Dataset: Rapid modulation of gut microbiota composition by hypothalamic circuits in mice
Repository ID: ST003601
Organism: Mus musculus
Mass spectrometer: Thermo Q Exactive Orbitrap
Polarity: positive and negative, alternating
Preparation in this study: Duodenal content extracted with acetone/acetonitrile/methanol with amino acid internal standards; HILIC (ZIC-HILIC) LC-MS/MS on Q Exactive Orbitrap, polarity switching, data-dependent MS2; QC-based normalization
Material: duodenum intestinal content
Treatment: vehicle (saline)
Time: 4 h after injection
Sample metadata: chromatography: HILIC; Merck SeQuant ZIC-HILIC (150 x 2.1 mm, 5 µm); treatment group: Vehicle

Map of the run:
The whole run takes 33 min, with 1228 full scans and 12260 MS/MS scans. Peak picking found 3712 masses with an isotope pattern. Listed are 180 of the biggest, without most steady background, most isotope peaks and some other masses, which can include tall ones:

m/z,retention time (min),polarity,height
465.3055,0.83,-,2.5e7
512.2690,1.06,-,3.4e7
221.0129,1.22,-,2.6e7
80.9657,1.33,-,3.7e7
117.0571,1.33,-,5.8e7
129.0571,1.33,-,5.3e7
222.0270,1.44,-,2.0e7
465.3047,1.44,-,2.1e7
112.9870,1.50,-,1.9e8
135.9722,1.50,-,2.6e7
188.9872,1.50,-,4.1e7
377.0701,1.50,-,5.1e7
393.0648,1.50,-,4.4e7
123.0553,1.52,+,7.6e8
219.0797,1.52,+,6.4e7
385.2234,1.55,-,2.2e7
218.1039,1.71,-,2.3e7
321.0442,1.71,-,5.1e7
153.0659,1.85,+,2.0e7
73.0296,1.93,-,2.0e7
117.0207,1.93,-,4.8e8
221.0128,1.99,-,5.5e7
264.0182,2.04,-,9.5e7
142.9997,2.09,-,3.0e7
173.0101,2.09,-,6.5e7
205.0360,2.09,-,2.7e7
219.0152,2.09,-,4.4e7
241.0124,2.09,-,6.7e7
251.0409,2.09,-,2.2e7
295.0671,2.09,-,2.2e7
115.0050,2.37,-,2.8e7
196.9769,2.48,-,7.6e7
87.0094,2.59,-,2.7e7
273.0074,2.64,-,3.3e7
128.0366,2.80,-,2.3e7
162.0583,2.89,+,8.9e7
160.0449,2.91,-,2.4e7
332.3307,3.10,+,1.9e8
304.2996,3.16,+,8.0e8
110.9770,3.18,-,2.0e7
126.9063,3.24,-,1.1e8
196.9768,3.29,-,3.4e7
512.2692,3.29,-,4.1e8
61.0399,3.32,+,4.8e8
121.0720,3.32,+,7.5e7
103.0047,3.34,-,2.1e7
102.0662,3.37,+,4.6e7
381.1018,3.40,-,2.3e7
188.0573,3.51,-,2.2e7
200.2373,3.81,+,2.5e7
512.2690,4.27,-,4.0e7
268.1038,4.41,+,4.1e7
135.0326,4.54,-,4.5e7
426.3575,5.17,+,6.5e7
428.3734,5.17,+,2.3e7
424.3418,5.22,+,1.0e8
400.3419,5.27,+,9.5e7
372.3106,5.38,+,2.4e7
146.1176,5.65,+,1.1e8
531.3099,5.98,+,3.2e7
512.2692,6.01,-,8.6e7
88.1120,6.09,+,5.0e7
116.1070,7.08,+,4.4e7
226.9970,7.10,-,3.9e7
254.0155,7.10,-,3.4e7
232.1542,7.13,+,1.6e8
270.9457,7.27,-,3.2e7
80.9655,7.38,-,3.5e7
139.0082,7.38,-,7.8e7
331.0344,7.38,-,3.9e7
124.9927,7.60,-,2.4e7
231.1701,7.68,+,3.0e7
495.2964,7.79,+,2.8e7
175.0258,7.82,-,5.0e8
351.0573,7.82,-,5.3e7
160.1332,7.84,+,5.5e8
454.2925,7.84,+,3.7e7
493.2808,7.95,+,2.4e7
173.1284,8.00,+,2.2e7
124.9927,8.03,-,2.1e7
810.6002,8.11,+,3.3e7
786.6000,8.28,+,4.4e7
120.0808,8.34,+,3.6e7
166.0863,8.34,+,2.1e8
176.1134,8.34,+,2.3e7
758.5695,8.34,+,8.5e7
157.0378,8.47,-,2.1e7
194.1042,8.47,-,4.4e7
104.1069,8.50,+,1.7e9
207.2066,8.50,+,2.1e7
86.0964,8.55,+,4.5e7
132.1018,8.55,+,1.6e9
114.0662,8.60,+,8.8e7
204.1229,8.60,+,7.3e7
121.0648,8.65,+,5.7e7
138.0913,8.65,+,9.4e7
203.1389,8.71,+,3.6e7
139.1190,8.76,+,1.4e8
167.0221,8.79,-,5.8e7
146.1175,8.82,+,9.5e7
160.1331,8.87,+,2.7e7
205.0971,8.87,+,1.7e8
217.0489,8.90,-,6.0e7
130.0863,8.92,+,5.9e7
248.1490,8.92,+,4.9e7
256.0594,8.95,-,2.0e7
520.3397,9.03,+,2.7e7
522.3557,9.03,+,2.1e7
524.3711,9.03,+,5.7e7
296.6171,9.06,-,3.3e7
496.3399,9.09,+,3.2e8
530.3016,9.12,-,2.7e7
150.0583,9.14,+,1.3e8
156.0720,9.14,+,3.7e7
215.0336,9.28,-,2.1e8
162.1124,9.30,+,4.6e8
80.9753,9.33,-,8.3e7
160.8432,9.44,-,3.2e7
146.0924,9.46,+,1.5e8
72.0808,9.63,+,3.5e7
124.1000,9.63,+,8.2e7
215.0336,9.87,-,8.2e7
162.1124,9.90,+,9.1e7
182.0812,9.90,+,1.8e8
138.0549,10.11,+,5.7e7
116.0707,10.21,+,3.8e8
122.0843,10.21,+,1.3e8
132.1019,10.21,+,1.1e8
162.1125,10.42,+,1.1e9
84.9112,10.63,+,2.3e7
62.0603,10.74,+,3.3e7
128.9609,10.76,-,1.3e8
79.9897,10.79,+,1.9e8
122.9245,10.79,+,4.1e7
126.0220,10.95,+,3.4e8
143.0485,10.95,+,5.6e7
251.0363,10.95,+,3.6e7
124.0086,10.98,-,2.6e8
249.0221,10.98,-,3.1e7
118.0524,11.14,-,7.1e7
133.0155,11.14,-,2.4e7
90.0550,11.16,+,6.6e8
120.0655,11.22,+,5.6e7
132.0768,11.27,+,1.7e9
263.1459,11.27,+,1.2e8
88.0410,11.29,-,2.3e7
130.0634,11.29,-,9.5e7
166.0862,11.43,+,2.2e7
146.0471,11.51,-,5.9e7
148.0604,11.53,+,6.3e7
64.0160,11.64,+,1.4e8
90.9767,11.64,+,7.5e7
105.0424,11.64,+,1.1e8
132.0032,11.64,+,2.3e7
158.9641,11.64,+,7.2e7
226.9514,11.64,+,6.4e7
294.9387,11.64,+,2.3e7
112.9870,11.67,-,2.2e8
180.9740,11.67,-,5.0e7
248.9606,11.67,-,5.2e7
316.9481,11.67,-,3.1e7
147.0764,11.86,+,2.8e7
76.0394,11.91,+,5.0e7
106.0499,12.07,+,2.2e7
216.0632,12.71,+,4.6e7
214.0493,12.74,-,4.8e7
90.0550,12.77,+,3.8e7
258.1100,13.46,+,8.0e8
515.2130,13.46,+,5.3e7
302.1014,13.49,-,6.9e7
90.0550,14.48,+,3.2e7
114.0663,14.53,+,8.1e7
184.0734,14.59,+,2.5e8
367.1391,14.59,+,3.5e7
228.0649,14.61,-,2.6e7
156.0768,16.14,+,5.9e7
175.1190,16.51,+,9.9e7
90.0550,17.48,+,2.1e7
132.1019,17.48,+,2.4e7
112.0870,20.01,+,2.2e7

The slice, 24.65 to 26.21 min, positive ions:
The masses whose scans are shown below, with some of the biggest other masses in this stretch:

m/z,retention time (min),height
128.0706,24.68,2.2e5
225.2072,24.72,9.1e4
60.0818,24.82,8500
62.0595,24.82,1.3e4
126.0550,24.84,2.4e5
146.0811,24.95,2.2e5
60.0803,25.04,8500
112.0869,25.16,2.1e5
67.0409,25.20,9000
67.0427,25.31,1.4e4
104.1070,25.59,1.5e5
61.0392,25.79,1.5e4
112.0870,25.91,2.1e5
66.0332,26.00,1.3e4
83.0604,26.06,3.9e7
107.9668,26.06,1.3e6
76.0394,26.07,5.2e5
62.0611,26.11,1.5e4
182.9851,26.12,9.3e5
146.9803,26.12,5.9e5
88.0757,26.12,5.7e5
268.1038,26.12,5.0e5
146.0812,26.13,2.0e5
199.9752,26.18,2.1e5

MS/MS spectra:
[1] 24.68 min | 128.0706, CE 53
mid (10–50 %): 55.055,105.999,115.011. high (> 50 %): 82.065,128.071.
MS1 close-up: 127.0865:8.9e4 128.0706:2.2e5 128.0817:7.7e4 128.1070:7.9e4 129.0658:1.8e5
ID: C6H10NO2+; most likely C6H9NO2 as [M+H]+. No structure assigned. (p = 0.73).
Structure candidates for C6H9NO2 [M+H]+, most likely first: 4-Methylene-proline, C=C1CNC(C(=O)O)C1 24%; 2,3,4,5-tetrahydropyridine-2-carboxylic acid, O=C(O)C1CCCC=N1 9%; 4-methyl-2-pyrroline-5-carboxylic acid, CC1C=CNC1C(=O)O 7%; not listed 60%
Peak formulas, by exact mass: m/z 55.055 C4H7+; m/z 82.065 C5H8N+; m/z 128.071 C6H10NO2+ (precursor)

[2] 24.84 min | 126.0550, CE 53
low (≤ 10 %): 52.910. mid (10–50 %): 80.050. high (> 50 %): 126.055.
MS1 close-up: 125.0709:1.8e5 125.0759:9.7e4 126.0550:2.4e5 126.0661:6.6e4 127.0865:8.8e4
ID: C6H8NO2+; most likely C6H7NO2 as [M+H]+. No structure assigned. A better scan would help confirm this. (p = 0.73).
Peak formulas, by exact mass: m/z 80.050 C5H6N+; m/z 126.055 C6H8NO2+ (precursor)

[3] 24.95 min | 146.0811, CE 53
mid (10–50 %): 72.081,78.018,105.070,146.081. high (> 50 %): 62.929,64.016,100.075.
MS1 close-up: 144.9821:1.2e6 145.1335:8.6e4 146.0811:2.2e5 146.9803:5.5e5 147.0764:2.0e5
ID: C6H12NO3+; most likely C6H11NO3 as [M+H]+. No structure assigned. The spectrum may be mixed.

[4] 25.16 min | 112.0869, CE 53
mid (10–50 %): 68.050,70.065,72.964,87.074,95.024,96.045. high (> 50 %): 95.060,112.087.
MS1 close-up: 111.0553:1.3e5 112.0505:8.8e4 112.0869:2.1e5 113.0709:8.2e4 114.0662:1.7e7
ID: The ion is C5H10N3+. May be an in-source fragment.

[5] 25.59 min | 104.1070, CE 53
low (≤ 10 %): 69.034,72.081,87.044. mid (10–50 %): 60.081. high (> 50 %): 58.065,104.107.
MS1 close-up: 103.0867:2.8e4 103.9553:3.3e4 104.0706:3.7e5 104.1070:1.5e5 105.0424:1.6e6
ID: [M]+ of C5H14NO; a weak lead is Choline, C[N+](C)(C)CCO or something close to it. (p = 0.61) The spectrum may be mixed.
Structure candidates for C5H14NO [M]+, most likely first: Choline, C[N+](C)(C)CCO 46%; not listed 54%
Peak formulas, by exact mass: m/z 58.065 C3H8N+; m/z 60.081 C3H10N+; m/z 72.081 C4H10N+; m/z 104.107 C5H14NO+ (precursor)

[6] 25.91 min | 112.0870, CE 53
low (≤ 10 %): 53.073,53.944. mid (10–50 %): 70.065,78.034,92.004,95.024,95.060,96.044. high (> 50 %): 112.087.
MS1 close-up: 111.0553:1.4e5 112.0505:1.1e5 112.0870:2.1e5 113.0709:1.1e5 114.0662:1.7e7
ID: C5H10N3+; most likely C5H9N3 as [M+H]+. No structure assigned.

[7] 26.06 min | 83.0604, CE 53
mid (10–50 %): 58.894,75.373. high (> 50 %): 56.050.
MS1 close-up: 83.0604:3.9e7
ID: C4H7N2+; most likely C4H6N2 as [M+H]+. No structure assigned. A better scan would help confirm this. (p = 0.71).
Structure candidates for C4H6N2 [M+H]+, most likely first: Fomepizole, Cc1cn[nH]c1 33%; 1-Methylimidazole, Cn1ccnc1 7%; not listed 60%
Peak formulas, by exact mass: m/z 56.050 C3H6N+

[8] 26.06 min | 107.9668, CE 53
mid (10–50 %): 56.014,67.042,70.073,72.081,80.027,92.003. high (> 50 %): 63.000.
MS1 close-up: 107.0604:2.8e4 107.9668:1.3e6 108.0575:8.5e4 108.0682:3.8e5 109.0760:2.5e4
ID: No confident formula. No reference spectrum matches.

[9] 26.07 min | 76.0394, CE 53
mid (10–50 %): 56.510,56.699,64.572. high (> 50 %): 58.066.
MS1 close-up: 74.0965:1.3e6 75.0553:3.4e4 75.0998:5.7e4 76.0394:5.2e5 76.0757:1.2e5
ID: The ion is C2H6NO2+. A better scan would help confirm this. Some main peaks are unassigned, so the spectrum may be mixed.

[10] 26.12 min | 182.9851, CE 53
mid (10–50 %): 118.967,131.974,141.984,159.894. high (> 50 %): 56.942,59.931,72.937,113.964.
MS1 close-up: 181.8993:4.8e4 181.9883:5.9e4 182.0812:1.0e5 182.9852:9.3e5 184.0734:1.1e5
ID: Reads as inorganic or metal-containing ion. (p = 0.80)

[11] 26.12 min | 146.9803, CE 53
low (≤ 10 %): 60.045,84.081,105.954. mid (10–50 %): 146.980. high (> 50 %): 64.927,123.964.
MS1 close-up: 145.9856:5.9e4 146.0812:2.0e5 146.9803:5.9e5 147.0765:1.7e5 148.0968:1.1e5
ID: Reads as inorganic or metal-containing ion. (p = 0.80)

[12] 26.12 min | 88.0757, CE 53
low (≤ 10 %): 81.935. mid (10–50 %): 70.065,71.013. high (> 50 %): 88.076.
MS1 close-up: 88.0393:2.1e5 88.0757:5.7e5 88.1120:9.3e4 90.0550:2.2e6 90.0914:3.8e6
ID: C4H10NO+; most likely C4H9NO as [M+H]+. No structure assigned.

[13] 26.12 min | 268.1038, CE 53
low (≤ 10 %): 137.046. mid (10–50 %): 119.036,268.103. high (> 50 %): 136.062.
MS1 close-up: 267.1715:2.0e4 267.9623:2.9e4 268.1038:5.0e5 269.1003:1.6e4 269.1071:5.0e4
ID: Likely Adenosine, Nc1ncnc2c1ncn2C1OC(CO)C(O)C1O (C10H13N5O4, [M+H]+). (p = 0.84). Class: Purine nucleosides.
Structure candidates for C10H13N5O4 [M+H]+, most likely first: Adenosine, Nc1ncnc2c1ncn2C1OC(CO)C(O)C1O 84%; not listed 16%
Peak formulas, by exact mass: m/z 119.036 C5H3N4+; m/z 136.062 C5H6N5+ protonated adenine; m/z 137.046 C5H5N4O+; m/z 268.103 C10H14N5O4+ (precursor)

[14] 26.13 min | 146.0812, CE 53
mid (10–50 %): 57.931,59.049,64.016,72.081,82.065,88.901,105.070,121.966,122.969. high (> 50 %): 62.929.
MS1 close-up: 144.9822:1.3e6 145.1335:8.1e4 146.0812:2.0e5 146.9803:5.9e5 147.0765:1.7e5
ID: C6H12NO3+; most likely C6H11NO3 as [M+H]+. No structure assigned. Some main peaks are unassigned, so the spectrum may be mixed.

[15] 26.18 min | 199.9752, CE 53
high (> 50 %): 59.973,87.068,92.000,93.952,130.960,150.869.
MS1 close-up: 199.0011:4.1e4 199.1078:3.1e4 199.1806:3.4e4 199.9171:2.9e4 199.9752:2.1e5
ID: Reads as inorganic or metal-containing ion. (p = 0.65)

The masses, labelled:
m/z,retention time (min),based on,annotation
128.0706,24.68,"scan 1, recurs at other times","probably C6H9NO2 [M+H]+ (perhaps background, or a peak's tail)"
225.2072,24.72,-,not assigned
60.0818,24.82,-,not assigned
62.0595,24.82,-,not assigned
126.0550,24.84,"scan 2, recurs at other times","probably C6H7NO2 [M+H]+ (perhaps background, or a peak's tail)"
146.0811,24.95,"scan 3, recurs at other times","probably C6H11NO3 [M+H]+ (the spectrum may be mixed) (perhaps background, or a peak's tail)"
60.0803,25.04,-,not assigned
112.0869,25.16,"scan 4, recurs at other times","probably C5H10N3+ (perhaps background, or a peak's tail)"
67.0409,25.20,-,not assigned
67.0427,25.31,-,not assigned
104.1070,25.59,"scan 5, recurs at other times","tentatively Choline or an isomer, C5H14NO [M]+ (the spectrum may be mixed) (perhaps background, or a peak's tail)"
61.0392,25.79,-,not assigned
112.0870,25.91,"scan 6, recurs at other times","probably C5H9N3 [M+H]+ (perhaps background, or a peak's tail)"
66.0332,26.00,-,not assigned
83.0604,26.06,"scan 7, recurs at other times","probably C4H6N2 [M+H]+ (perhaps background, or a peak's tail)"
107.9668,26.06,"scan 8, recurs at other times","not assigned (perhaps background, or a peak's tail)"
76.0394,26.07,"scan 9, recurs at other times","probably C2H6NO2+ (the spectrum may be mixed) (perhaps background, or a peak's tail)"
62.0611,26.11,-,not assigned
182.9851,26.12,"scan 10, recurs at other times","probably an inorganic or metal-containing ion (perhaps background, or a peak's tail)"
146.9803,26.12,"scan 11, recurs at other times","probably an inorganic or metal-containing ion (perhaps background, or a peak's tail)"
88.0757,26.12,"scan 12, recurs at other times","probably C4H9NO [M+H]+ (perhaps background, or a peak's tail)"
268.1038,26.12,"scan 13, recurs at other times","likely Adenosine, C10H13N5O4 [M+H]+ (perhaps background, or a peak's tail)"
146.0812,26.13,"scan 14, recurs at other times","probably C6H11NO3 [M+H]+ (the spectrum may be mixed) (perhaps background, or a peak's tail)"
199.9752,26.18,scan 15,probably an inorganic or metal-containing ion